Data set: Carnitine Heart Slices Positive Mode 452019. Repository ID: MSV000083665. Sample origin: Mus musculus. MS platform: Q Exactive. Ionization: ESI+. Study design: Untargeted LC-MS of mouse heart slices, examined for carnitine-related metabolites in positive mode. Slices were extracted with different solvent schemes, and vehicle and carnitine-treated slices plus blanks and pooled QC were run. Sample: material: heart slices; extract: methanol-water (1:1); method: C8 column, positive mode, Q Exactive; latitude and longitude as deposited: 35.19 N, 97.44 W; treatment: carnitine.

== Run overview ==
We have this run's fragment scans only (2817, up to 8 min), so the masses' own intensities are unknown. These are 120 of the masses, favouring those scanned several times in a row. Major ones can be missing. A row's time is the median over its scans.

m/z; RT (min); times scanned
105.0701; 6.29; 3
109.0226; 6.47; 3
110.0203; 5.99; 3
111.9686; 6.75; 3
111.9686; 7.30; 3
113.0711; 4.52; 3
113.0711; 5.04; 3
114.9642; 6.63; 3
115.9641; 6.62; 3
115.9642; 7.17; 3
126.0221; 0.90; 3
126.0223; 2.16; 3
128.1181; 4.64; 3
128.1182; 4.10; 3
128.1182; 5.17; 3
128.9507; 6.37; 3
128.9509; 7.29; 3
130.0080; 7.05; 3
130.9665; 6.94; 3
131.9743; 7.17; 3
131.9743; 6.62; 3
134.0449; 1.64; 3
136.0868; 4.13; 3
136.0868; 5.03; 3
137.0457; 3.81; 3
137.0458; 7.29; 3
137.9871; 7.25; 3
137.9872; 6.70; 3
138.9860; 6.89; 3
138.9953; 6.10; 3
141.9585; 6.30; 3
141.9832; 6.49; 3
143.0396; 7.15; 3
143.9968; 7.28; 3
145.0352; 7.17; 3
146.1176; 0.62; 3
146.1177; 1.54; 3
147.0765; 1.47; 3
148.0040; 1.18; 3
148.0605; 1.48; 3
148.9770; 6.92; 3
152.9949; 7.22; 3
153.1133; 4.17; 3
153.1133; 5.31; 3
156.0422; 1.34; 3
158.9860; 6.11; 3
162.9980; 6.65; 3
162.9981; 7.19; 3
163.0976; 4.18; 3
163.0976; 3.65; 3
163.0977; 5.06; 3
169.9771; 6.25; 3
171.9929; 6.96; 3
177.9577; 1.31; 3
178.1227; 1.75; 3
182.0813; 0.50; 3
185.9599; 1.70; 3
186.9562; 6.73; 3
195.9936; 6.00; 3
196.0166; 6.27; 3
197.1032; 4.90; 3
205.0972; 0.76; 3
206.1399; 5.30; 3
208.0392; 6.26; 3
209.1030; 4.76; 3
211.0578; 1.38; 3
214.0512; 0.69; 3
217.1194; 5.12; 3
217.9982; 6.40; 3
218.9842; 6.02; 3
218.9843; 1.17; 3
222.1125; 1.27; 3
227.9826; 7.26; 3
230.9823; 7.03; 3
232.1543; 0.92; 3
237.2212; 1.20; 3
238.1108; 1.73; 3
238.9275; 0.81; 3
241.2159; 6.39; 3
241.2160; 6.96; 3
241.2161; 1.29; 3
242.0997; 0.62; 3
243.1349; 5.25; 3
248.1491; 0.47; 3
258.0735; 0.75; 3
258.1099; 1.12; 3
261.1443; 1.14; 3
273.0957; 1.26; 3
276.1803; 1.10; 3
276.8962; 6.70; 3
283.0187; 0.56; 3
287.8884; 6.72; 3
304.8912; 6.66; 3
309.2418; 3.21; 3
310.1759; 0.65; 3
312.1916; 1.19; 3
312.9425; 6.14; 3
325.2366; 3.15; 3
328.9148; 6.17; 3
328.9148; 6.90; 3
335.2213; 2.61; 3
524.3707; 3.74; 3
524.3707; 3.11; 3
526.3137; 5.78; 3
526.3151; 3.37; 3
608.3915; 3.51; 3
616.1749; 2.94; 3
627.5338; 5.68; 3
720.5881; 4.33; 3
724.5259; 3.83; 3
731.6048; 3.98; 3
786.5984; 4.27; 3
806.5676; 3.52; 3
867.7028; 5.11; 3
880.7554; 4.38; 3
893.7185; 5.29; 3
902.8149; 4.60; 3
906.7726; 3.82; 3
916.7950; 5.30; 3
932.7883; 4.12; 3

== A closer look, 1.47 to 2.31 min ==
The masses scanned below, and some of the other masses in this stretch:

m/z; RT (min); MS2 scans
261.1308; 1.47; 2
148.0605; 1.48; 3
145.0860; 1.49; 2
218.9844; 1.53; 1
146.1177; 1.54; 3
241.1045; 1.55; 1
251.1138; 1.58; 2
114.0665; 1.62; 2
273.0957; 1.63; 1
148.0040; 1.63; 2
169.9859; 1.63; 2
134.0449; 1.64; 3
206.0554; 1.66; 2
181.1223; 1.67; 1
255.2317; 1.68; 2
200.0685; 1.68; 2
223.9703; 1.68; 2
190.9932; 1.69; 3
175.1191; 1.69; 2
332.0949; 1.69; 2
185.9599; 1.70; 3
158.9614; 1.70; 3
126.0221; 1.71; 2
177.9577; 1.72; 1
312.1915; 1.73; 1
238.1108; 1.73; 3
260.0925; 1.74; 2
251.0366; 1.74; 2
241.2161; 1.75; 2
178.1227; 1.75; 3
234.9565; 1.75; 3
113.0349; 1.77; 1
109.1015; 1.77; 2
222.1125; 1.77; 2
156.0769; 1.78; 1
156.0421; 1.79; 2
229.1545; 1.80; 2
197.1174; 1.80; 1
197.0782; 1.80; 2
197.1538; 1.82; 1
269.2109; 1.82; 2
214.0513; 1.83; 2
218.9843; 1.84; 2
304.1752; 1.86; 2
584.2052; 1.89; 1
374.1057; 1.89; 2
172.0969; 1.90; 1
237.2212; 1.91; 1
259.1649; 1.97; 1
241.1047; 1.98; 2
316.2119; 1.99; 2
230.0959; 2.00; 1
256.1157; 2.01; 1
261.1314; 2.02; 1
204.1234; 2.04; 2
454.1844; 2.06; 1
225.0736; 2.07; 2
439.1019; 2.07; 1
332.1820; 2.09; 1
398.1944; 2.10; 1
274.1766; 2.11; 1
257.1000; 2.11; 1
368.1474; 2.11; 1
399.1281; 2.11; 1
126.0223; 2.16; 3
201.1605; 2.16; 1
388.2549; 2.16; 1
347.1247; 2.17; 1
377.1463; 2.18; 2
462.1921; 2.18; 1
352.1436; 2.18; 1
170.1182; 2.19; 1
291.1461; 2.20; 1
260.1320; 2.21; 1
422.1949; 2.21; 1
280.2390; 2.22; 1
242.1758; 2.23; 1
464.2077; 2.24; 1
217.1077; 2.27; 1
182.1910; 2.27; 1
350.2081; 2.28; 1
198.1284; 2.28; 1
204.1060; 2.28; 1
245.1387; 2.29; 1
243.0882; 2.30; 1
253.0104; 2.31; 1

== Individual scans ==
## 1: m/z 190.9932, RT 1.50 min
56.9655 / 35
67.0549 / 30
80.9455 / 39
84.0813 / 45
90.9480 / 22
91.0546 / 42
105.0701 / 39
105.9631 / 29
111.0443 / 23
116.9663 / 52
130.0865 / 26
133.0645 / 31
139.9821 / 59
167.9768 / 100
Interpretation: Reads as inorganic or metal-containing ion. This scan alone may not settle the call.

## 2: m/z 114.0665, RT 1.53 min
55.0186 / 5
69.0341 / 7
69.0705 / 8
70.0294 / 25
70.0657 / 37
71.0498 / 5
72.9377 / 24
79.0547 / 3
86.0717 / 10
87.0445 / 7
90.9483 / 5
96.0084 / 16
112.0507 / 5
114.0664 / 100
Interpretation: Tentative composition C4H8N3O+.

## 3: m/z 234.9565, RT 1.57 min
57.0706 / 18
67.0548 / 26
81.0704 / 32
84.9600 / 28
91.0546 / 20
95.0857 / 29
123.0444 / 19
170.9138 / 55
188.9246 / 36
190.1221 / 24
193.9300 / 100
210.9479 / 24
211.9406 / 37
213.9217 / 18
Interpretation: Likely iron adduct ion: FeC5H8N2O3Cl+. This scan alone may not settle the call.

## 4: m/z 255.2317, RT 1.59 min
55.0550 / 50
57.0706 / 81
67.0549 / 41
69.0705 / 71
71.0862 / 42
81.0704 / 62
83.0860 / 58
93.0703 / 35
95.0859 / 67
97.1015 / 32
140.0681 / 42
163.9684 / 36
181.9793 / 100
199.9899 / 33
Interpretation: By mass alone: 97.1015 C7H13+, 95.0859 C7H11+, 83.0860 C6H11+, 81.0704 C6H9+, 71.0862 C5H11+, 69.0705 C5H9+, 67.0549 C5H7+, 57.0706 C4H9+, 55.0550 C4H7+.

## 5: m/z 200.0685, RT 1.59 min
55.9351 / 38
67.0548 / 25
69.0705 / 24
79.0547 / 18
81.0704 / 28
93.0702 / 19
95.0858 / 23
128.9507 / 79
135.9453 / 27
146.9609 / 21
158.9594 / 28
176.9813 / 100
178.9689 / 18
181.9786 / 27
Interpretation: By mass alone: 93.0702 C7H9+, 81.0704 C6H9+, 79.0547 C6H7+, 69.0705 C5H9+, 67.0548 C5H7+.

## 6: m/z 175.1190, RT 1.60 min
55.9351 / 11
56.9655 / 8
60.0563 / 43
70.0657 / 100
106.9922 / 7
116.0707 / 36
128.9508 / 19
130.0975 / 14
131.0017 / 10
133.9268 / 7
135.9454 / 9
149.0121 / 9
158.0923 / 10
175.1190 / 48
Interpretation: Likely Arginine, NC(N)=NCCCC(N)C(=O)O (C6H14N4O2, [M+H]+). Likely class: Carboxylic acids and derivatives.
Ranked candidates for C6H14N4O2 [M+H]+:
Arginine, NC(N)=NCCCC(N)C(=O)O: 0.80
not listed: 0.20
Annotated peaks:
70.0657 C4H8N+
116.0707 C5H10NO2+ (CH5N3 lost)
130.0975 C5H12N3O+ (CH3NO lost)
158.0923 C6H12N3O2+ (NH3 lost)
175.1190 precursor

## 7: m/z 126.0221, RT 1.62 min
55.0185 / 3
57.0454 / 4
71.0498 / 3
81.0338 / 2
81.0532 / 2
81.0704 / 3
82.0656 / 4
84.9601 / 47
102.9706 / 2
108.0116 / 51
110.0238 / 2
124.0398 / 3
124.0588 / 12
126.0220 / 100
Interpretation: Best structure, with high confidence: Taurine, NCCS(=O)(=O)O (C2H7NO3S, [M+H]+).

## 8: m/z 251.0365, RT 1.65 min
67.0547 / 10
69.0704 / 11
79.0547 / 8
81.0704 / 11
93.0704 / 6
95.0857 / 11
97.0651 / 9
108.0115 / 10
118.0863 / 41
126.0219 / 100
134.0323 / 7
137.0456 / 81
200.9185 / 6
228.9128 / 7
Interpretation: Appears at about the same time as scan 7, and the two masses fit one molecule, C2H7NO3S, as [M+H]+ there and [2M+H]+ here. Likely Taurine, NCCS(=O)(=O)O (C2H7NO3S, [2M+H]+). This ion alone may not settle the call.
Annotated peaks:
108.0115 C2H6NO2S+
126.0219 C2H8NO3S+
137.0456 C4H9O5+

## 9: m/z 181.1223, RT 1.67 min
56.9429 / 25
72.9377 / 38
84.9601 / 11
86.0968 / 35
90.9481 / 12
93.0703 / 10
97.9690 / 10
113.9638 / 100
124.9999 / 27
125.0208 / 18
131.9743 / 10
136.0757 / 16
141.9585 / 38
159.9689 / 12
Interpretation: By mass alone: 93.0703 C7H9+, 86.0968 C5H12N+. Often a marker: 86.0968 (leucine or isoleucine immonium); isomers are possible.

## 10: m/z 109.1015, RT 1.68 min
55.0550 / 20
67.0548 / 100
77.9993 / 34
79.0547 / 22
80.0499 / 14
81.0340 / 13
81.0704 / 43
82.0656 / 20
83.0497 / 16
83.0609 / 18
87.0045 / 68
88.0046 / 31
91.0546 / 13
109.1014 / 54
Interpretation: Tentative composition C8H13+. This scan alone may not settle the call.

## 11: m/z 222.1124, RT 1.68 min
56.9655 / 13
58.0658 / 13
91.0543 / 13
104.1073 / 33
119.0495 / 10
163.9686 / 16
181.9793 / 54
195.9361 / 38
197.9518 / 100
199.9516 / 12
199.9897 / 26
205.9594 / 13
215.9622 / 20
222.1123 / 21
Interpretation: Composition C12H16NO3+; not identified further. This scan alone may not settle the call. Some main peaks are unassigned, so the spectrum may be mixed.

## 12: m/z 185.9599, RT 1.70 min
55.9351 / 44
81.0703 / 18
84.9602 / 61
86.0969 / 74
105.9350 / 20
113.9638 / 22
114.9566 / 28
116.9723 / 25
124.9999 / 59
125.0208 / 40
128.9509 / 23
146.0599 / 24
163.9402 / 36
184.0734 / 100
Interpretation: No confident match or formula.

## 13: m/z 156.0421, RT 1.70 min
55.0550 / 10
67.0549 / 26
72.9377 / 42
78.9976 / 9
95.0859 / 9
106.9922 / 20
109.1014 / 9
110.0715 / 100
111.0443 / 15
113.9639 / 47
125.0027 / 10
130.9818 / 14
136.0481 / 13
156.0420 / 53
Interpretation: By mass alone: 111.0443 C6H7O2+.

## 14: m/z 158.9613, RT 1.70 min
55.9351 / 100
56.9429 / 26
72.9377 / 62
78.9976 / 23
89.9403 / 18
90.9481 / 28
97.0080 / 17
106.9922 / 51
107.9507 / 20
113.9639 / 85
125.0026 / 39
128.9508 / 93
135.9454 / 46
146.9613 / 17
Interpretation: Reads as salt cluster ion.

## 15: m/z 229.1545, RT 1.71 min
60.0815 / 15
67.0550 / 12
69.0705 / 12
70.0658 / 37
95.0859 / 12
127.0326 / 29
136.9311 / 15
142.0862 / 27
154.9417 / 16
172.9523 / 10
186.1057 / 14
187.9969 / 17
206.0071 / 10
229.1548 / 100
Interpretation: Tentative composition C11H21N2O3+.
Annotated peaks:
60.0815 C3H10N+
67.0550 C5H7+
69.0705 C5H9+
70.0658 C4H8N+
95.0859 C7H11+
142.0862 C7H12NO2+ (C4H9NO lost)
229.1548 precursor

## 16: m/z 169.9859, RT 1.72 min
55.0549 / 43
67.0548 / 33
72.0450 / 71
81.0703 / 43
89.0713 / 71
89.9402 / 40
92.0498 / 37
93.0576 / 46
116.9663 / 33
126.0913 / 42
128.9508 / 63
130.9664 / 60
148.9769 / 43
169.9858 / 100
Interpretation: Comes out with scan 7, and together they fit one molecule, C2H7NO3S, as [M+H]+ there and [M+2Na-H]+ here. Without that clue: Not annotated.

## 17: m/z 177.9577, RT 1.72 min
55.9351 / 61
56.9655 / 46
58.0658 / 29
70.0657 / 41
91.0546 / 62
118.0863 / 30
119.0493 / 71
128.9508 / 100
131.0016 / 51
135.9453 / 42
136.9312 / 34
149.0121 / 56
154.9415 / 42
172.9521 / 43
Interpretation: Not annotated.

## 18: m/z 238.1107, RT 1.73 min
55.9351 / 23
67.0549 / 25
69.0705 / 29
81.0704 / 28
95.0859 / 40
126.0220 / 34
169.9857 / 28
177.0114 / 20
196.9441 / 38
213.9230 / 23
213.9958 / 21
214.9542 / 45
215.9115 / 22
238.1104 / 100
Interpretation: By mass alone: 95.0859 C7H11+, 81.0704 C6H9+, 69.0705 C5H9+, 67.0549 C5H7+.

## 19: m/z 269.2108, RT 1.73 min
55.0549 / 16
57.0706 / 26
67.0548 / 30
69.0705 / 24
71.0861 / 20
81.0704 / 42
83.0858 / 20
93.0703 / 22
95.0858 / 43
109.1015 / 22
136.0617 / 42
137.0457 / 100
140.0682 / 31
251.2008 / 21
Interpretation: Composition C16H29O3+; not identified further.
Annotated peaks:
55.0549 C4H7+
57.0706 C4H9+
67.0548 C5H7+
69.0705 C5H9+
71.0861 C5H11+
81.0704 C6H9+
83.0858 C6H11+
93.0703 C7H9+
95.0858 C7H11+
109.1015 C8H13+
251.2008 C16H27O2+ (H2O lost)

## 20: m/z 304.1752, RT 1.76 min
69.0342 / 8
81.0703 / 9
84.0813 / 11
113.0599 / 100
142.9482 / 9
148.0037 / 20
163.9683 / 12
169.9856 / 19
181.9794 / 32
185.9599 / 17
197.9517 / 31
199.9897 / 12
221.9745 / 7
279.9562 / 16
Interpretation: Likely C=C(C)C(=O)OCCOCCOCCOC(=O)C(=C)C (C14H22O6, [M+NH4]+).

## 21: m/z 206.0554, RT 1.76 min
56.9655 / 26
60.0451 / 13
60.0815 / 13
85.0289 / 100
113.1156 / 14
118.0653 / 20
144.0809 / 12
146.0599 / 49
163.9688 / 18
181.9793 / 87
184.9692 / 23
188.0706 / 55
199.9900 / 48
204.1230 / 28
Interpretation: Tentative composition C5H14NNaO4P+. This spectrum alone may not be enough to confirm it. Some main peaks are unassigned, so the spectrum may be mixed.

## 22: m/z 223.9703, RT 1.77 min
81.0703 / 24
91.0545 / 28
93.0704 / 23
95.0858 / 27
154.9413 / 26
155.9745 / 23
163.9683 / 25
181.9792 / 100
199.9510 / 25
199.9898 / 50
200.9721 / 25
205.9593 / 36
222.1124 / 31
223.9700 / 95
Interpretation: Not annotated.

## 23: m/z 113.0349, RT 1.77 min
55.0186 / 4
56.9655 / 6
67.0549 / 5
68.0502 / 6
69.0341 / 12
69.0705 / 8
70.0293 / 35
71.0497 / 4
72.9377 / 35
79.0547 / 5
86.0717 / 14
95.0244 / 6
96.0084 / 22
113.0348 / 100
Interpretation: Likely Uracil, O=c1cc[nH]c(=O)[nH]1 (C4H4N2O2, [M+H]+).

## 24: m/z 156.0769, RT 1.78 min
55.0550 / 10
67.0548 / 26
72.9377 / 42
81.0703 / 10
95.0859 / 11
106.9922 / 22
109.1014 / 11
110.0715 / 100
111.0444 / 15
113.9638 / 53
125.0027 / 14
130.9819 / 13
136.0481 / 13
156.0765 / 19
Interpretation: Best structure, with high confidence: histidine, NC(Cc1c[nH]cn1)C(=O)O (C6H9N3O2, [M+H]+).

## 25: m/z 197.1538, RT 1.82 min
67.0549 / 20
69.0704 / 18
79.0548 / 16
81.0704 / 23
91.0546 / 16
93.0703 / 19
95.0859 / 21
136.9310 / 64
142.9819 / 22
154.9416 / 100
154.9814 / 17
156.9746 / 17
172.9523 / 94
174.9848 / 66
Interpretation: Tentative composition C12H21O2+. Some main peaks are unassigned, so the spectrum may be mixed.

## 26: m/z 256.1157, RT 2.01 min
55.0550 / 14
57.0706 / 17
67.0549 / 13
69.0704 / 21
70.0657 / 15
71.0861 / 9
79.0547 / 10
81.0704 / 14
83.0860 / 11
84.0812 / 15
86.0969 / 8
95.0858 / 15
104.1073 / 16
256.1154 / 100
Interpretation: By mass alone: 104.1073 C5H14NO+, 95.0858 C7H11+, 86.0969 C5H12N+, 84.0812 C5H10N+, 83.0860 C6H11+, 81.0704 C6H9+, 79.0547 C6H7+, 71.0861 C5H11+, 70.0657 C4H8N+, 69.0704 C5H9+, 67.0549 C5H7+, 57.0706 C4H9+, 55.0550 C4H7+. Often a marker: 104.1073 (choline), 86.0969 (leucine or isoleucine immonium), 84.0812 (lysine or pipecolate immonium); isomers are possible.

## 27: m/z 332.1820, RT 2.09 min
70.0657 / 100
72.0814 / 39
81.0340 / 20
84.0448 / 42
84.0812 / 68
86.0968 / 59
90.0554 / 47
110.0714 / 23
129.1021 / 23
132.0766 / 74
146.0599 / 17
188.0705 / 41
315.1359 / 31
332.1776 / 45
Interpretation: Tentative composition C14H26N3O6+. This spectrum alone may not be enough to confirm it.
Ranked candidates for C14H25N3O6 [M+H]+:
Ile-Ala-Glu, CCC(C)C(N)C(=O)NC(C)C(=O)NC(CCC(=O)O)C(=O)O: 0.15
Ala-Ile-Glu, CCC(C)C(NC(=O)C(C)N)C(=O)NC(CCC(=O)O)C(=O)O: 0.07
not listed: 0.78
Annotated peaks:
70.0657 C4H8N+
72.0814 C4H10N+
81.0340 C5H5O+
84.0448 C4H6NO+
84.0812 C5H10N+
86.0968 C5H12N+
90.0554 C3H8NO2+
110.0714 C5H8N3+
129.1021 C6H13N2O+
132.0766 C4H10N3O2+
146.0599 C9H8NO+
188.0705 C11H10NO2+

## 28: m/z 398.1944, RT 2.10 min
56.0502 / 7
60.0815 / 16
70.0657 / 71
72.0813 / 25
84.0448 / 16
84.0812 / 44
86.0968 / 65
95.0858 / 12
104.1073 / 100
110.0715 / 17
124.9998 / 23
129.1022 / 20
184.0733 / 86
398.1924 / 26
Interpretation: Tentatively the lipid LPC 8:1;O (C16H32NO8P, [M+H]+).
Annotated peaks:
56.0502 C3H6N+
60.0815 C3H10N+
70.0657 C4H8N+
72.0813 C4H10N+
84.0448 C4H6NO+
84.0812 C5H10N+
86.0968 C5H12N+
95.0858 C7H11+
104.1073 C5H14NO+
124.9998 C2H6O4P+
184.0733 C5H15NO4P+
398.1924 precursor

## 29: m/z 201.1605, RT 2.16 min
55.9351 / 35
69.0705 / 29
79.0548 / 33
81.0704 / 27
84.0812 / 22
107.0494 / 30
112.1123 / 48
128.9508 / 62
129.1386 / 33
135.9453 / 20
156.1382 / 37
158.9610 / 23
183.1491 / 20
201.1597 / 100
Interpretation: Tentative composition C10H21N2O2+. This spectrum alone may not be enough to confirm it.
Annotated peaks:
69.0705 C5H9+
79.0548 C6H7+
81.0704 C6H9+
84.0812 C5H10N+
107.0494 C7H7O+
112.1123 C7H14N+ (C3H7NO2 lost)
129.1386 C7H17N2+ (C3H4O2 lost)
156.1382 C9H18NO+ (CH3NO lost)
183.1491 C10H19N2O+ (H2O lost)
201.1597 precursor

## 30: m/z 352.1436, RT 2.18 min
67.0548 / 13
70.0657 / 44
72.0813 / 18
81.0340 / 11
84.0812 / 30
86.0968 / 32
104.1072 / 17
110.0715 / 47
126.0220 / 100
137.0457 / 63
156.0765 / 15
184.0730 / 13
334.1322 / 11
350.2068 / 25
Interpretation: By mass alone: 156.0765 C6H10N3O2+, 110.0715 C5H8N3+, 104.1072 C5H14NO+, 86.0968 C5H12N+, 84.0812 C5H10N+, 81.0340 C5H5O+, 72.0813 C4H10N+, 70.0657 C4H8N+, 67.0548 C5H7+. Often a marker: 110.0715 (histidine immonium), 104.1072 (choline), 84.0812 (lysine or pipecolate immonium); isomers are possible. Candidate ion formulas, none certain: C15H22N5O3S+ 0.42.

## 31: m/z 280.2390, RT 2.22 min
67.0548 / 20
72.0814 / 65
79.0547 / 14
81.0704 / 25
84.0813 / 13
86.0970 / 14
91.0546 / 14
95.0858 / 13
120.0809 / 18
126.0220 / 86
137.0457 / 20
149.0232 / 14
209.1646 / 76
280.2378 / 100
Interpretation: By mass alone: 120.0809 C8H10N+, 95.0858 C7H11+, 91.0546 C7H7+, 86.0970 C5H12N+, 84.0813 C5H10N+, 81.0704 C6H9+, 79.0547 C6H7+, 72.0814 C4H10N+, 67.0548 C5H7+. Often a marker: 120.0809 (phenylalanine immonium), 91.0546 (benzyl or tropylium), 86.0970 (leucine or isoleucine immonium); isomers are possible.

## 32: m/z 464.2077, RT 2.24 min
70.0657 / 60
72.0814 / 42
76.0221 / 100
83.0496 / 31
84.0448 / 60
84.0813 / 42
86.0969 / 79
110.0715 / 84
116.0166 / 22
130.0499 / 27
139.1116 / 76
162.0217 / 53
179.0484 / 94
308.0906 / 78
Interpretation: [M+H]+ of C19H33N3O8S; probably 4-hydroxynonenal glutathione, CCCCCC(O)C(CC=O)SCC(NC(=O)CCC(N)C(=O)O)C(=O)NCC(=O)O or a near isomer.
Annotated peaks:
70.0657 C4H8N+
72.0814 C4H10N+
76.0221 C2H6NS+
83.0496 C5H7O+
84.0448 C4H6NO+
84.0813 C5H10N+
86.0969 C5H12N+
110.0715 C5H8N3+
116.0166 C4H6NOS+
130.0499 C5H8NO3+
139.1116 C9H15O+
179.0484 C5H11N2O3S+
308.0906 C10H18N3O6S+

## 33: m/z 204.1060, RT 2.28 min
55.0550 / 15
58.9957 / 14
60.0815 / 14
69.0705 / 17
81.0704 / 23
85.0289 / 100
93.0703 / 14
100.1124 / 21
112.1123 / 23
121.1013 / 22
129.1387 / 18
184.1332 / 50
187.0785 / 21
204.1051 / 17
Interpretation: Tentative composition C9H18NO2S+. This spectrum alone may not be enough to confirm it.
Annotated peaks:
55.0550 C4H7+
58.9957 C2H3S+
60.0815 C3H10N+
69.0705 C5H9+
81.0704 C6H9+
85.0289 C4H5O2+
93.0703 C7H9+
100.1124 C6H14N+
112.1123 C7H14N+ (C2H4O2S lost)
121.1013 C9H13+
187.0785 C9H15O2S+ (NH3 lost)
204.1051 precursor

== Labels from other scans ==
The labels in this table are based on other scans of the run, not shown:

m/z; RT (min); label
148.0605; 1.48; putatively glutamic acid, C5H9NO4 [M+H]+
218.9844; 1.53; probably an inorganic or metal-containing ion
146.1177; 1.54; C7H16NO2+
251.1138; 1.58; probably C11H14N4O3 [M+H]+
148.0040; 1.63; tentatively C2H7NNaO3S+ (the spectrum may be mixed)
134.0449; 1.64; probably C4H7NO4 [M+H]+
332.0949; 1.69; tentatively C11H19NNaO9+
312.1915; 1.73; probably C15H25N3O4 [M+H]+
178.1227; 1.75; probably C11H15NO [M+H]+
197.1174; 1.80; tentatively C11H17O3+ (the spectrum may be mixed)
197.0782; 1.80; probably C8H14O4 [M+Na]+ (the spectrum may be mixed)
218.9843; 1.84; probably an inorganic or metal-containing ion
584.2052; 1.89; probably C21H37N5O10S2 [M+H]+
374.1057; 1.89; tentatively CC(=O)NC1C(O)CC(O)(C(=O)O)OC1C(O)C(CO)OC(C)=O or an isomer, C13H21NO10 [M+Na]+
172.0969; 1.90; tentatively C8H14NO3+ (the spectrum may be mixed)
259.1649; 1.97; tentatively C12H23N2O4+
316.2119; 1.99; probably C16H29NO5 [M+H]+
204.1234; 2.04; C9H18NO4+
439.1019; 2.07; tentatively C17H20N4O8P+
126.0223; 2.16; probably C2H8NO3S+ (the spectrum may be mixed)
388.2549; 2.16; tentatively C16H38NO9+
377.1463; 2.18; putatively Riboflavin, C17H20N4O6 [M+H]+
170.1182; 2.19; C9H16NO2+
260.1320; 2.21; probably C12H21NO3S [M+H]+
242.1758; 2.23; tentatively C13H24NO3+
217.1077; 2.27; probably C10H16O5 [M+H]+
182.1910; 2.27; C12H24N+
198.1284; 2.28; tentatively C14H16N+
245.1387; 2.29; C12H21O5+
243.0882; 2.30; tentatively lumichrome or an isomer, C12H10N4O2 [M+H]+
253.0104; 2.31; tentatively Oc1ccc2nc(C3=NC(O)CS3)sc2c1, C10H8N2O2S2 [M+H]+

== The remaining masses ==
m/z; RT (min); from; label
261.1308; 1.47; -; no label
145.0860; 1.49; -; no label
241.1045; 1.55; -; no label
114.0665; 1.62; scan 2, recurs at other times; tentatively C4H8N3O+ (perhaps background, or a peak's tail)
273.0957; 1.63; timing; probably [M+Na]+ of the molecule that gives 251.1138 (C11H14N4O3)
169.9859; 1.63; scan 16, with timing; probably [M+2Na-H]+ of the molecule that gives 126.0221 (likely Taurine)
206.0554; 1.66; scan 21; tentatively C5H14NNaO4P+ (the spectrum may be mixed)
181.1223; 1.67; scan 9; no label
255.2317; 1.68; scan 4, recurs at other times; no label (perhaps background, or a peak's tail)
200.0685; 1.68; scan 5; no label
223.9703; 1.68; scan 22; no label
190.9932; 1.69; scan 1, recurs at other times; probably an inorganic or metal-containing ion (perhaps background, or a peak's tail)
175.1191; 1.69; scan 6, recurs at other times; likely Arginine, C6H14N4O2 [M+H]+ (perhaps background, or a peak's tail)
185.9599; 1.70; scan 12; no label
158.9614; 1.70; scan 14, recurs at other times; probably a salt cluster ion (perhaps background, or a peak's tail)
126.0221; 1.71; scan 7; likely Taurine, C2H7NO3S [M+H]+
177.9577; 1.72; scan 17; no label
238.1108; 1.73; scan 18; no label
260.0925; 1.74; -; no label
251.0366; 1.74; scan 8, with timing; probably [2M+H]+ of the molecule that gives 126.0221 (likely Taurine)
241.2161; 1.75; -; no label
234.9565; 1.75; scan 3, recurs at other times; probably an iron adduct ion (perhaps background, or a peak's tail)
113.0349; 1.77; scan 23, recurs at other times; likely Uracil, C4H4N2O2 [M+H]+ (perhaps background, or a peak's tail)
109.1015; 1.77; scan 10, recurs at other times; tentatively C8H13+ (perhaps background, or a peak's tail)
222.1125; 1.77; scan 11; probably C12H16NO3+ (the spectrum may be mixed)
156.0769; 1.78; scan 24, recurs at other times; likely histidine, C6H9N3O2 [M+H]+ (perhaps background, or a peak's tail)
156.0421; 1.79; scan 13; no label
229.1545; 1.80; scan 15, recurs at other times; tentatively C11H21N2O3+ (perhaps background, or a peak's tail)
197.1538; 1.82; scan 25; tentatively C12H21O2+ (the spectrum may be mixed)
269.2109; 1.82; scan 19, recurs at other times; C16H29O3+ (perhaps background, or a peak's tail)
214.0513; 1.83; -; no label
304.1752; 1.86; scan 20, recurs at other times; likely C=C(C)C(=O)OCCOCCOCCOC(=O)C(=C)C, C14H22O6 [M+NH4]+, usually a lab contaminant (perhaps background, or a peak's tail)
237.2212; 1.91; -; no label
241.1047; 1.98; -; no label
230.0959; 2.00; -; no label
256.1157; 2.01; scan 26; no label
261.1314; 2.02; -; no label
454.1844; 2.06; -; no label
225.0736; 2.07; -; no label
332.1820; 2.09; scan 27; tentatively C14H26N3O6+
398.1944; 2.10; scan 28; tentatively LPC 8:1;O, C16H32NO8P [M+H]+
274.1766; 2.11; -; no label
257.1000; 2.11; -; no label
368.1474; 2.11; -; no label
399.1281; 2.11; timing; probably [M+Na]+ of the molecule that gives 377.1463 (putatively Riboflavin)
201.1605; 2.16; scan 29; tentatively C10H21N2O2+
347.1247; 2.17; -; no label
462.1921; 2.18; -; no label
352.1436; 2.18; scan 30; no label
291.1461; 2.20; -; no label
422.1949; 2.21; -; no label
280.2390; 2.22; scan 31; no label
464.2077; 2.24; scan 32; likely 4-hydroxynonenal glutathione or an isomer, C19H33N3O8S [M+H]+
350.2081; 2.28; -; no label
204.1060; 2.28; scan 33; tentatively C9H18NO2S+

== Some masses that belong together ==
- At 1.58 min, 2 masses probably come from one molecule, C11H14N4O3: 251.1138 [M+H]+ and 273.0957 [M+Na]+.
- At 1.71 min, 3 masses probably come from one molecule, likely Taurine (C2H7NO3S): 126.0221 [M+H]+, 169.9859 [M+2Na-H]+ and 251.0366 [2M+H]+.
- At 2.18 min, 2 masses probably come from one molecule, putatively Riboflavin (C17H20N4O6): 377.1463 [M+H]+ and 399.1281 [M+Na]+.